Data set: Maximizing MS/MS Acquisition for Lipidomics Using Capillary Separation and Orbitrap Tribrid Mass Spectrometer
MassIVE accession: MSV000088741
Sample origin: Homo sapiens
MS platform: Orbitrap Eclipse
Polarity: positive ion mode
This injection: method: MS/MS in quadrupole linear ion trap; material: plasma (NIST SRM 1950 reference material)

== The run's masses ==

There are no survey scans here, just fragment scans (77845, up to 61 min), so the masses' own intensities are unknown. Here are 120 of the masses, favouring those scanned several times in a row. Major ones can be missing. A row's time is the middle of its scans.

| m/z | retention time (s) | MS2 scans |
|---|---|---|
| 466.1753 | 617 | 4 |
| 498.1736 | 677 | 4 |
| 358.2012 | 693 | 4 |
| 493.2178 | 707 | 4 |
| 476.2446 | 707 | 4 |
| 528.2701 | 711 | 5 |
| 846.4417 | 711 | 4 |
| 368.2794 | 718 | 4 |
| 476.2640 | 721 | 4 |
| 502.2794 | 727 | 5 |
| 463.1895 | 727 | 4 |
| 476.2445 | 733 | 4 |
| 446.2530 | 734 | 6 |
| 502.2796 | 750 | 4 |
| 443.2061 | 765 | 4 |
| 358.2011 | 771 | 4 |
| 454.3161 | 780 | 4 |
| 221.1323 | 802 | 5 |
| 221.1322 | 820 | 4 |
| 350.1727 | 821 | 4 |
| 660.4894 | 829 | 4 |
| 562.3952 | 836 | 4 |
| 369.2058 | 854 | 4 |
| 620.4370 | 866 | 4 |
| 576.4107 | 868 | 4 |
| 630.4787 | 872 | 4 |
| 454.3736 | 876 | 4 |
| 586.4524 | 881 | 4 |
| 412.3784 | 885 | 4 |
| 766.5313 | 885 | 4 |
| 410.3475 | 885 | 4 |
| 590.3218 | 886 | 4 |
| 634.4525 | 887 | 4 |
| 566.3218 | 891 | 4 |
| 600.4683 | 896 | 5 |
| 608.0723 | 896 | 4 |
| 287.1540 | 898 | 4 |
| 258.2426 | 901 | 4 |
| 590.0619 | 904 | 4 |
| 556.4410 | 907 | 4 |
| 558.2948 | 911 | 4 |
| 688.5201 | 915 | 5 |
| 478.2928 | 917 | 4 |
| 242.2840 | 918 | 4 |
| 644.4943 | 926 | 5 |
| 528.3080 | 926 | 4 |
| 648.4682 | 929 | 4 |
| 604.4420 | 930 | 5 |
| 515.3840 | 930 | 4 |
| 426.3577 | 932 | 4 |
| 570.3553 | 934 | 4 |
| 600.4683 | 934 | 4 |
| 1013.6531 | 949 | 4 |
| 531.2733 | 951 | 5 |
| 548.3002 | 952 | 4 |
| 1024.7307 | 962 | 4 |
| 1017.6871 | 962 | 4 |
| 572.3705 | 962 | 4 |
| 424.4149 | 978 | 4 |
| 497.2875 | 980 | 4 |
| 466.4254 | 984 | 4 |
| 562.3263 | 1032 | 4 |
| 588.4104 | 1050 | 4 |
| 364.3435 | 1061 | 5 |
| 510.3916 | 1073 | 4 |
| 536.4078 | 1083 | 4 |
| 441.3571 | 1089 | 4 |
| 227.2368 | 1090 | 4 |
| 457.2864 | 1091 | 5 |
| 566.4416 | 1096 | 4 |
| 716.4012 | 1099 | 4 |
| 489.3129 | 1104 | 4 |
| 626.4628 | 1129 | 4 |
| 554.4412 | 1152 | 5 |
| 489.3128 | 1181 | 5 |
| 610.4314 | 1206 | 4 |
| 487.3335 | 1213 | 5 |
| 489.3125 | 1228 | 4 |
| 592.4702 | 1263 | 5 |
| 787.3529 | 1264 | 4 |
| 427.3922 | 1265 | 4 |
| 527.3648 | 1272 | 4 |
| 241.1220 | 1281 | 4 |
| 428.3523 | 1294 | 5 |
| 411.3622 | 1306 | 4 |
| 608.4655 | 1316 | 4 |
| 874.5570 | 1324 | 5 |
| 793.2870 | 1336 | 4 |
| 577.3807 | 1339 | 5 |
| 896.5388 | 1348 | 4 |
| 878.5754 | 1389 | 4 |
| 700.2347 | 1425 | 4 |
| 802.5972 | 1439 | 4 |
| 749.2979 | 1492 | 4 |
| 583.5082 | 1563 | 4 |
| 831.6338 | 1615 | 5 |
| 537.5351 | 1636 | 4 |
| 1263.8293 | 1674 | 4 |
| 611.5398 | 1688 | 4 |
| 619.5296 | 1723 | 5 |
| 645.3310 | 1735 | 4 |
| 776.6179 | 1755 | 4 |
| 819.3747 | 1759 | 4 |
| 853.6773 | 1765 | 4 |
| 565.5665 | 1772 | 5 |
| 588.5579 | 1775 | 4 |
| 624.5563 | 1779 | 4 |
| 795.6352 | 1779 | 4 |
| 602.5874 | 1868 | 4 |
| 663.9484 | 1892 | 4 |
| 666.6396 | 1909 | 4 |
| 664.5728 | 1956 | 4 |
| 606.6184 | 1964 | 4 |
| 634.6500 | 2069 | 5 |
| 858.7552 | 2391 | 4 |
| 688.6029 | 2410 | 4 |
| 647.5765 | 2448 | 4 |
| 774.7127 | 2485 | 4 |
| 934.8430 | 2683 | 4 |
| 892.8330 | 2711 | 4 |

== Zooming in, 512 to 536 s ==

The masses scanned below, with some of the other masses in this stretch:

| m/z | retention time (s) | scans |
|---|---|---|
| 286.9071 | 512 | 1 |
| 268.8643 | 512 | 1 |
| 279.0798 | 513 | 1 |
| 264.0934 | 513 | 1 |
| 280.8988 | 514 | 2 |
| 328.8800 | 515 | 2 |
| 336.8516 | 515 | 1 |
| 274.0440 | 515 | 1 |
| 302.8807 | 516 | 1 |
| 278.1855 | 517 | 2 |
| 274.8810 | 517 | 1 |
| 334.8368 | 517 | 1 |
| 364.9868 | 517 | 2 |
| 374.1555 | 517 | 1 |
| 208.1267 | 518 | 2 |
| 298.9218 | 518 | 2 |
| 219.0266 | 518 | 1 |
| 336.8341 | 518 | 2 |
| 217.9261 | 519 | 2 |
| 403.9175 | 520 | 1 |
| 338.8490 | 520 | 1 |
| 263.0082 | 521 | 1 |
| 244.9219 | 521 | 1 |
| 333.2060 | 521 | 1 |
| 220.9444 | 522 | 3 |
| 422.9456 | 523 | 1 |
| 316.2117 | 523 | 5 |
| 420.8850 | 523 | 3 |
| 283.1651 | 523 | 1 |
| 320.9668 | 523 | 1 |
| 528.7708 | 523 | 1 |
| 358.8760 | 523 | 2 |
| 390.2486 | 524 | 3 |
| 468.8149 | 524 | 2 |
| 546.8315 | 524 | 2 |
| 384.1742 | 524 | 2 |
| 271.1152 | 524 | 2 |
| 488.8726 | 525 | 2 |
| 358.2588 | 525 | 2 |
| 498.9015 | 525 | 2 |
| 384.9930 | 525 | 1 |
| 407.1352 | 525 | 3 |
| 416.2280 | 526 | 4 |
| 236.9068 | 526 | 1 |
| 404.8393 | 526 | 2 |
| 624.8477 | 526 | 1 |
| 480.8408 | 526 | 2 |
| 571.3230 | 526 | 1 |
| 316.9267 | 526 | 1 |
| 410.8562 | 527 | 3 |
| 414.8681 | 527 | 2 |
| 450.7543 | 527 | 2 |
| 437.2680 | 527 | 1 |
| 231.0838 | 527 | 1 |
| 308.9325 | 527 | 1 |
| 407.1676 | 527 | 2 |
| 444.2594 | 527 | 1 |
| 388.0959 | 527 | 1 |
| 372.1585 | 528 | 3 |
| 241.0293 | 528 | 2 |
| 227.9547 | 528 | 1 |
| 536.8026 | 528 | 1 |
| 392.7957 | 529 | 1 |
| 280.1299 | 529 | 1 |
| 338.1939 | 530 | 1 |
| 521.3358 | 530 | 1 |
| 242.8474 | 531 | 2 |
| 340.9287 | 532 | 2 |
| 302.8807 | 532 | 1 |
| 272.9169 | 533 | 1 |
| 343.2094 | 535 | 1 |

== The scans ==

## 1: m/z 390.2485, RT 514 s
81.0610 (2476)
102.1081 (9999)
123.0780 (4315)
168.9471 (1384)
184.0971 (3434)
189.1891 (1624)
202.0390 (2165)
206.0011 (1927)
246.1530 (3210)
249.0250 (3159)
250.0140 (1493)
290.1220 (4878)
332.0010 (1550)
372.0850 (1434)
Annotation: Assigned ions: 290.1220 C12H20NO7+, 184.0971 C9H14NO3+. Ion formula probably C19H36NO7+.

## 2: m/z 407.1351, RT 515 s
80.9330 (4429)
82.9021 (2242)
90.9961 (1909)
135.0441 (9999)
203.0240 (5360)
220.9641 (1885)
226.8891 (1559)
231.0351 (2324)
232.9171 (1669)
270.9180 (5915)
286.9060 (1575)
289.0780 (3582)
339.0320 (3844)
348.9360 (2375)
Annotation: Ion formula probably C21H19N4O5+.

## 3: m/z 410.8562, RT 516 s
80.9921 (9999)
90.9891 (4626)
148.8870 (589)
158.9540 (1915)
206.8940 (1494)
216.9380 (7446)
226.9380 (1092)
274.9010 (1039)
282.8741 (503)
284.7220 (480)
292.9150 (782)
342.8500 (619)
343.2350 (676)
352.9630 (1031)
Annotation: Likely inorganic or metal-containing ion. Confidence 0.65.

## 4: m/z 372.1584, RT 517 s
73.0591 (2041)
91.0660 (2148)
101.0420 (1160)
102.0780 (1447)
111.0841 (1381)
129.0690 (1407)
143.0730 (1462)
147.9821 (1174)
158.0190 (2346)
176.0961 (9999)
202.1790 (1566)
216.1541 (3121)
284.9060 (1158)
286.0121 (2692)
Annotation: Composition C19H23ClN5O+; not identified further. A better scan would help confirm this.

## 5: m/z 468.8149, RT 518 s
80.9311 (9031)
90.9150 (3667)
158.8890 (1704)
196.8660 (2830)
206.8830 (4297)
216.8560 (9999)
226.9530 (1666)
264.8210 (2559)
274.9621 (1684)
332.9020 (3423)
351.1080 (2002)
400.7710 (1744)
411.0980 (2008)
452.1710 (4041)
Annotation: Likely inorganic or metal-containing ion. Confidence 0.65.

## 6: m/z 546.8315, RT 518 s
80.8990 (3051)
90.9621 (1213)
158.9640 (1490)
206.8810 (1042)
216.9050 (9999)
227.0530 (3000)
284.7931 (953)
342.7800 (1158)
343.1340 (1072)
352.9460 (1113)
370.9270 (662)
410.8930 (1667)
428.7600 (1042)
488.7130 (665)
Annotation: Likely inorganic or metal-containing ion. Confidence 0.65.

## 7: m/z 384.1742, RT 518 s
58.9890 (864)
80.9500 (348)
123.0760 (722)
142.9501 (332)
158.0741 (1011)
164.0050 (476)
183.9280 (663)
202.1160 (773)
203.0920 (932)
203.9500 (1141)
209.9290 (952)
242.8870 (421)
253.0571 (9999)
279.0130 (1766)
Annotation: Ion formula probably C21H26N3O2S+.

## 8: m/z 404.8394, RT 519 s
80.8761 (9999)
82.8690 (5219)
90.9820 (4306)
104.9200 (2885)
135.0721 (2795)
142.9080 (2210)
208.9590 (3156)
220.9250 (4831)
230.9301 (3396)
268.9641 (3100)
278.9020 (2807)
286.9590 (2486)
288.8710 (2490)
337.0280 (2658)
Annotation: Likely inorganic or metal-containing ion. Confidence 0.65.

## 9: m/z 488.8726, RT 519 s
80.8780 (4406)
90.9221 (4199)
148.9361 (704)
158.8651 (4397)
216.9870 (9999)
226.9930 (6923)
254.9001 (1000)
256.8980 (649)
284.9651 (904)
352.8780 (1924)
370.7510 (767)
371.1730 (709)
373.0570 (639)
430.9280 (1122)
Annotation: Likely inorganic or metal-containing ion. Confidence 0.65.

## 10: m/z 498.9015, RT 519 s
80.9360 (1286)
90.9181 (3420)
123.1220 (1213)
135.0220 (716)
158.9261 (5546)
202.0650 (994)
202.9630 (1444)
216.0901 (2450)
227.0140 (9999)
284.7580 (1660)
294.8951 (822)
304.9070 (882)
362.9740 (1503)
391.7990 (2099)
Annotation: Likely salt cluster ion. A better scan would help confirm this. Confidence 0.94.

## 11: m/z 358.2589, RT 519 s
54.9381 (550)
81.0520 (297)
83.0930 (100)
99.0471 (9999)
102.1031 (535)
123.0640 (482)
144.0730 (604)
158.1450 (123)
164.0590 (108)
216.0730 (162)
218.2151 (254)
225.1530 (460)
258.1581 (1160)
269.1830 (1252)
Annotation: Ion formula probably C19H36NO5+. A better scan would help confirm this. Much of the strong signal is not assigned to this ion.

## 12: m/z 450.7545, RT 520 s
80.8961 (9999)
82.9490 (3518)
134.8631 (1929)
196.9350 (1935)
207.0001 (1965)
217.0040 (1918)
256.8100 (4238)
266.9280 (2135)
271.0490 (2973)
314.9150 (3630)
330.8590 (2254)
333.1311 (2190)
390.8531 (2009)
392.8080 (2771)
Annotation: Likely inorganic or metal-containing ion. Confidence 0.65.

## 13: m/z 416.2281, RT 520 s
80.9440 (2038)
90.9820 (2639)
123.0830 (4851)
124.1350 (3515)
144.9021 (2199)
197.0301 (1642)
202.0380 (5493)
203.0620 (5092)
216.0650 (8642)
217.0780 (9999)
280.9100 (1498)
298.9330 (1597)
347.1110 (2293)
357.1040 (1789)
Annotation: Composition C20H34NO8+; not identified further. A better scan would help confirm this. Much of the strong signal is not assigned to this ion.

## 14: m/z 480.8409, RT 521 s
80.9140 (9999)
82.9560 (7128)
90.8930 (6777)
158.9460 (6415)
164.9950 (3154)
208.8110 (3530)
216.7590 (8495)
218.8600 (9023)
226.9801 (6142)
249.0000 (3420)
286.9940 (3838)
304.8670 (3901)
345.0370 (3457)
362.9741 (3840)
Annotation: Likely inorganic or metal-containing ion. Confidence 0.65.

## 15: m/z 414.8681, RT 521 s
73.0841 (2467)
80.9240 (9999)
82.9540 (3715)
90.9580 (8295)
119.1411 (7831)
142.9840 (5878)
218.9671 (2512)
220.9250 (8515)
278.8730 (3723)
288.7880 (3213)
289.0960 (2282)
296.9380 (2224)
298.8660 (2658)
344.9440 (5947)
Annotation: Likely inorganic or metal-containing ion. Confidence 0.65.

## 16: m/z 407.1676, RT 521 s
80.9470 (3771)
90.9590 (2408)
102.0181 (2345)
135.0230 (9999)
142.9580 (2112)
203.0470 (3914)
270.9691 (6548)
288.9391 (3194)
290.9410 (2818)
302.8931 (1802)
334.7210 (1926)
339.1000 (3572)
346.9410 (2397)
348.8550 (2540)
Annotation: Ion formula probably C19H28NaO8+.

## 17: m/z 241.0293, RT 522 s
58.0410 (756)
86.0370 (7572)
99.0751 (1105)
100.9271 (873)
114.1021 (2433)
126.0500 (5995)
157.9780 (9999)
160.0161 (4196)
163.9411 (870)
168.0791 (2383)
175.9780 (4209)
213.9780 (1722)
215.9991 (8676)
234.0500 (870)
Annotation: Ion formula probably C12H10NaO2S+. Another ion of the same compound would help confirm this. Much of the strong signal is not assigned to this ion.

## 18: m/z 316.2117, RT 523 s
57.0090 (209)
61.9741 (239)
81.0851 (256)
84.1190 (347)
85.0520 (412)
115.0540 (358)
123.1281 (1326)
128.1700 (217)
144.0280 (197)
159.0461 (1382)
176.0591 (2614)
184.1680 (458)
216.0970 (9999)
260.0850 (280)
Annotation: Composition C16H30NO5+; not identified further. A better scan would help confirm this. Much of the strong signal is not assigned to this ion.

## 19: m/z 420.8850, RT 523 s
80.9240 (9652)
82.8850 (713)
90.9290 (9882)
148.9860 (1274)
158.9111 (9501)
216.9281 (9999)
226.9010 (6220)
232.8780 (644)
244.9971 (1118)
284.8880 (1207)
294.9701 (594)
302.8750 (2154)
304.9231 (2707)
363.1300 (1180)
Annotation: Likely inorganic or metal-containing ion. Confidence 0.65.

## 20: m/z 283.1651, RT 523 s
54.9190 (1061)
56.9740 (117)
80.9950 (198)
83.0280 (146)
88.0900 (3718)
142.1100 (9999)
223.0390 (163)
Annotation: Ion formula probably C14H23N2O4+. A better scan would help confirm this. Confidence 0.73.
Candidates for C7H11NO2 [2M+H]+, with the chance of each:
- 1-morpholin-4-ylprop-2-en-1-one, C=CC(=O)N1CCOCC1: 0.24
- other: 0.76

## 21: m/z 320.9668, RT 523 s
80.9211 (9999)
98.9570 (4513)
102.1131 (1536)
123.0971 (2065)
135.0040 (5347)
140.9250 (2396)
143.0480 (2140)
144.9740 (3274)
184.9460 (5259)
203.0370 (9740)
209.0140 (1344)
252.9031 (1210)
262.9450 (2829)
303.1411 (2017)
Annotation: Precursor loses C5H8 to 252.9031. No formula scored well. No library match.

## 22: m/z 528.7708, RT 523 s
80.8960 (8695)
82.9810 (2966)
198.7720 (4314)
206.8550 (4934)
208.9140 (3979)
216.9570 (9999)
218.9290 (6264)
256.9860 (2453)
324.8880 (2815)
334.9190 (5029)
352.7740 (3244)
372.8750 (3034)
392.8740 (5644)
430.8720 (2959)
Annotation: Likely inorganic or metal-containing ion. Confidence 0.65.

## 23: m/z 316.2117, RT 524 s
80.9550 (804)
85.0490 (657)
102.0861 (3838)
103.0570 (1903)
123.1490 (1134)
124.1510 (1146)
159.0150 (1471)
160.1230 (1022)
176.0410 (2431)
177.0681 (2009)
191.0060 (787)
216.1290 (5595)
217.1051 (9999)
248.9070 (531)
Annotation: Composition C16H30NO5+; not identified further. A better scan would help confirm this. Much of the strong signal is not assigned to this ion.

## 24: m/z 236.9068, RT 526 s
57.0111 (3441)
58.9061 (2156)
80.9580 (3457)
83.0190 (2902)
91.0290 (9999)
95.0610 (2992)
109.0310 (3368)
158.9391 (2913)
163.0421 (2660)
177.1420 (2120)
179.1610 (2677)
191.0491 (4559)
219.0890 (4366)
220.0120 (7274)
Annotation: No formula scored well. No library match.

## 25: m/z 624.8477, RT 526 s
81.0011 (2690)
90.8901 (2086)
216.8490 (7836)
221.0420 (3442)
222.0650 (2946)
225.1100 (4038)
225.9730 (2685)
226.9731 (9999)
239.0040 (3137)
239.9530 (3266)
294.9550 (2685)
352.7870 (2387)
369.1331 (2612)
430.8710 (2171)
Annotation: Likely inorganic or metal-containing ion. Confidence 0.65.

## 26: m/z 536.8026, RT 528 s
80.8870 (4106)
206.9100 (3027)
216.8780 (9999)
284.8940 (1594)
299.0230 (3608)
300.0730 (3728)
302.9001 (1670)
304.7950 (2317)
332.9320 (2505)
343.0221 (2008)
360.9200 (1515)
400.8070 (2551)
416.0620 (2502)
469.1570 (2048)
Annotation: Likely inorganic or metal-containing ion. Confidence 0.65.

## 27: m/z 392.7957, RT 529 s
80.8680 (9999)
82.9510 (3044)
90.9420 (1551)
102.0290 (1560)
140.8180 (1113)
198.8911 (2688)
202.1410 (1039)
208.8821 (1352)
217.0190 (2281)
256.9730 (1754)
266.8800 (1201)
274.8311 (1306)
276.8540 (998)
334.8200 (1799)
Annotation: Likely inorganic or metal-containing ion. Confidence 0.65.

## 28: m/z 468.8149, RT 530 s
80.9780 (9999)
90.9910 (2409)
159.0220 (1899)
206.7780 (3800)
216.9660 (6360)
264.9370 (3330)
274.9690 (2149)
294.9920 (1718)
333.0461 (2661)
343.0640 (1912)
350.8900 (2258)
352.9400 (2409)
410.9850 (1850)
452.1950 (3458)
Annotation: Likely inorganic or metal-containing ion. Confidence 0.65.

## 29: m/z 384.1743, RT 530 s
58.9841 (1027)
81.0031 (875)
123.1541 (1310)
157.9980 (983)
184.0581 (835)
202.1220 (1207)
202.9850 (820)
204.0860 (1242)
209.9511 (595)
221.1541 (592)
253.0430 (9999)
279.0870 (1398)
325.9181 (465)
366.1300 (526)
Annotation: Assigned product ions: 253.0430 C14H9N2OS+, 202.1220 C13H16NO+. Ion formula probably C21H26N3O2S+. Confidence 0.56.

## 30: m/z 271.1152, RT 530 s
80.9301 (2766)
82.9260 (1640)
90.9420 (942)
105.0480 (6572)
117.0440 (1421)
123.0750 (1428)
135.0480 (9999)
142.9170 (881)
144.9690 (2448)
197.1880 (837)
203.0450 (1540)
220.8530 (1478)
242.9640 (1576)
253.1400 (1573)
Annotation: No formula scored well. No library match.

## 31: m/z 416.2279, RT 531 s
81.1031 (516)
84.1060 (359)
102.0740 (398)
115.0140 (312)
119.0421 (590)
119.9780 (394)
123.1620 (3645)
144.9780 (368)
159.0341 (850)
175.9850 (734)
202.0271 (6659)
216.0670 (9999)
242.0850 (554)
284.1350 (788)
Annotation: Composition C20H34NO8+; not identified further. A better scan would help confirm this.

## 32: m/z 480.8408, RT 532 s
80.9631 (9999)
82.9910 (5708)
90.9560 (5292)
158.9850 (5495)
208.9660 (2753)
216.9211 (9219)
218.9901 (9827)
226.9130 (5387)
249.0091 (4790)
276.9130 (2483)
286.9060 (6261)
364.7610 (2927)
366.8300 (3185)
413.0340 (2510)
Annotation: Likely inorganic or metal-containing ion. Confidence 0.65.

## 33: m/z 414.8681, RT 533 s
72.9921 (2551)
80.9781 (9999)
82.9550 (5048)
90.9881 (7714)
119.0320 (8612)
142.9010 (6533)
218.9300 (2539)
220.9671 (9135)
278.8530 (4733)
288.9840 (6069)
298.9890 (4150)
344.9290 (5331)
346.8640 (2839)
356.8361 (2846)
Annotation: Likely inorganic or metal-containing ion. A better scan would help confirm this. Confidence 0.78.

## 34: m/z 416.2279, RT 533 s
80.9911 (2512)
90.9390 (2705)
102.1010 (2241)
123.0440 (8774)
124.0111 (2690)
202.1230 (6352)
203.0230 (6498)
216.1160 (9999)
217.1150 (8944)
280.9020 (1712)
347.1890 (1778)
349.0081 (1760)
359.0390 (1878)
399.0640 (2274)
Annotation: Composition C20H34NO8+; not identified further. A better scan would help confirm this. Much of the strong signal is not assigned to this ion.

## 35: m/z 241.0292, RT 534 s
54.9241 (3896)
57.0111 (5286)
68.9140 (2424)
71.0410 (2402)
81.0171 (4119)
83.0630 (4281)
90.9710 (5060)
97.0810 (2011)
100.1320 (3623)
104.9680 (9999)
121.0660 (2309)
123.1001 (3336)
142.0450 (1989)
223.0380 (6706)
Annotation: Ion formula probably C12H10NaO2S+. Another ion of the same compound would help confirm this. Much of the strong signal is not assigned to this ion.

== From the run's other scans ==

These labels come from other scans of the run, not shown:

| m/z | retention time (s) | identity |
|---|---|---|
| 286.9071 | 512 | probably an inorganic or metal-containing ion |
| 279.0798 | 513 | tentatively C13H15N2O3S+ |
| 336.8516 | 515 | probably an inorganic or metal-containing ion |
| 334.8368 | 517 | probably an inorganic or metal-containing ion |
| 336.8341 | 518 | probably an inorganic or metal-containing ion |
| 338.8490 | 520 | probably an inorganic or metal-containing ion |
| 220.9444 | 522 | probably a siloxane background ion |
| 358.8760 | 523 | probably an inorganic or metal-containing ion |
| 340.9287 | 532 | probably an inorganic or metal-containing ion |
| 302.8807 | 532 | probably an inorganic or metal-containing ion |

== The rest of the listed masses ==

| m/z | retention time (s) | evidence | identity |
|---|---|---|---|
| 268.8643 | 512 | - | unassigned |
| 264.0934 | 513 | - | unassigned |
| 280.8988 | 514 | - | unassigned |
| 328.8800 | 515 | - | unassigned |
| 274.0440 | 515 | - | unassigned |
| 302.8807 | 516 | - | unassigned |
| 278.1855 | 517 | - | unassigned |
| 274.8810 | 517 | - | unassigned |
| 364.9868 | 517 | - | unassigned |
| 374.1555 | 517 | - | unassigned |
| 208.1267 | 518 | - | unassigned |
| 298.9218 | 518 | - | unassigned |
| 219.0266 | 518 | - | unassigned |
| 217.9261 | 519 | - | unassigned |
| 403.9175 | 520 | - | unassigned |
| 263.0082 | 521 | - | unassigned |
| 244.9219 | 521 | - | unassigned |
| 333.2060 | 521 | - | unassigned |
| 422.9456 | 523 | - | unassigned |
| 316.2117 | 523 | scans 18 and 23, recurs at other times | probably C16H30NO5+ (the spectrum may be mixed) (perhaps background, or a peak's tail) |
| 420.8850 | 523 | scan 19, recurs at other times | probably an inorganic or metal-containing ion (perhaps background, or a peak's tail) |
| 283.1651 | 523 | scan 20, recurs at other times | tentatively C14H23N2O4+ (perhaps background, or a peak's tail) |
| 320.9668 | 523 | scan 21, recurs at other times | unassigned (perhaps background, or a peak's tail) |
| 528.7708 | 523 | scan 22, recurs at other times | probably an inorganic or metal-containing ion (perhaps background, or a peak's tail) |
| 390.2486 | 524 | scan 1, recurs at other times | tentatively C19H36NO7+ (perhaps background, or a peak's tail) |
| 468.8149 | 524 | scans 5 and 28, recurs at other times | probably an inorganic or metal-containing ion (perhaps background, or a peak's tail) |
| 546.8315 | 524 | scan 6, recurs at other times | probably an inorganic or metal-containing ion (perhaps background, or a peak's tail) |
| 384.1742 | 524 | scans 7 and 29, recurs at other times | tentatively C21H26N3O2S+ (perhaps background, or a peak's tail) |
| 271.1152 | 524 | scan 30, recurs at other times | unassigned (perhaps background, or a peak's tail) |
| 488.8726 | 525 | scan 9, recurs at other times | probably an inorganic or metal-containing ion (perhaps background, or a peak's tail) |
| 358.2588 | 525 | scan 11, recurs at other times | tentatively C19H36NO5+ (the spectrum may be mixed) (perhaps background, or a peak's tail) |
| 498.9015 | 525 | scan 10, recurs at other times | probably a salt cluster ion (perhaps background, or a peak's tail) |
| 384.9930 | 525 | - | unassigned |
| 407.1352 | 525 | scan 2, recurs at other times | tentatively C21H19N4O5+ (perhaps background, or a peak's tail) |
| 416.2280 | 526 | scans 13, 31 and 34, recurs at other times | probably C20H34NO8+ (the spectrum may be mixed) (perhaps background, or a peak's tail) |
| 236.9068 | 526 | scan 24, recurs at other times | unassigned (perhaps background, or a peak's tail) |
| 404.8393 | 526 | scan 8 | probably an inorganic or metal-containing ion |
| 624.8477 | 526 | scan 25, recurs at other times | probably an inorganic or metal-containing ion (perhaps background, or a peak's tail) |
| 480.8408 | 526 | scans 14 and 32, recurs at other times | probably an inorganic or metal-containing ion (perhaps background, or a peak's tail) |
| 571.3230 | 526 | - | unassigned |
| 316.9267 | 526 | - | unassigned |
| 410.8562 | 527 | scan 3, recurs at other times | probably an inorganic or metal-containing ion (perhaps background, or a peak's tail) |
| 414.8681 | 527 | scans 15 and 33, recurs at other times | probably an inorganic or metal-containing ion (perhaps background, or a peak's tail) |
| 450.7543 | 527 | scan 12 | probably an inorganic or metal-containing ion |
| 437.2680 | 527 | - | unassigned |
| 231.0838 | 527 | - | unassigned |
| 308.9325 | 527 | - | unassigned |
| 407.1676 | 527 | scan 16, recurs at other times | tentatively C19H28NaO8+ (perhaps background, or a peak's tail) |
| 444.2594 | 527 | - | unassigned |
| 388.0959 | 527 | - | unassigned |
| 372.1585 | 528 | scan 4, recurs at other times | probably C19H23ClN5O+ (perhaps background, or a peak's tail) |
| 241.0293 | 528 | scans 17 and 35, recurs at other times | tentatively C12H10NaO2S+ (the spectrum may be mixed) (perhaps background, or a peak's tail) |
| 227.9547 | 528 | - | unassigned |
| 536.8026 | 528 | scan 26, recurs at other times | probably an inorganic or metal-containing ion (perhaps background, or a peak's tail) |
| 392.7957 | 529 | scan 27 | probably an inorganic or metal-containing ion |
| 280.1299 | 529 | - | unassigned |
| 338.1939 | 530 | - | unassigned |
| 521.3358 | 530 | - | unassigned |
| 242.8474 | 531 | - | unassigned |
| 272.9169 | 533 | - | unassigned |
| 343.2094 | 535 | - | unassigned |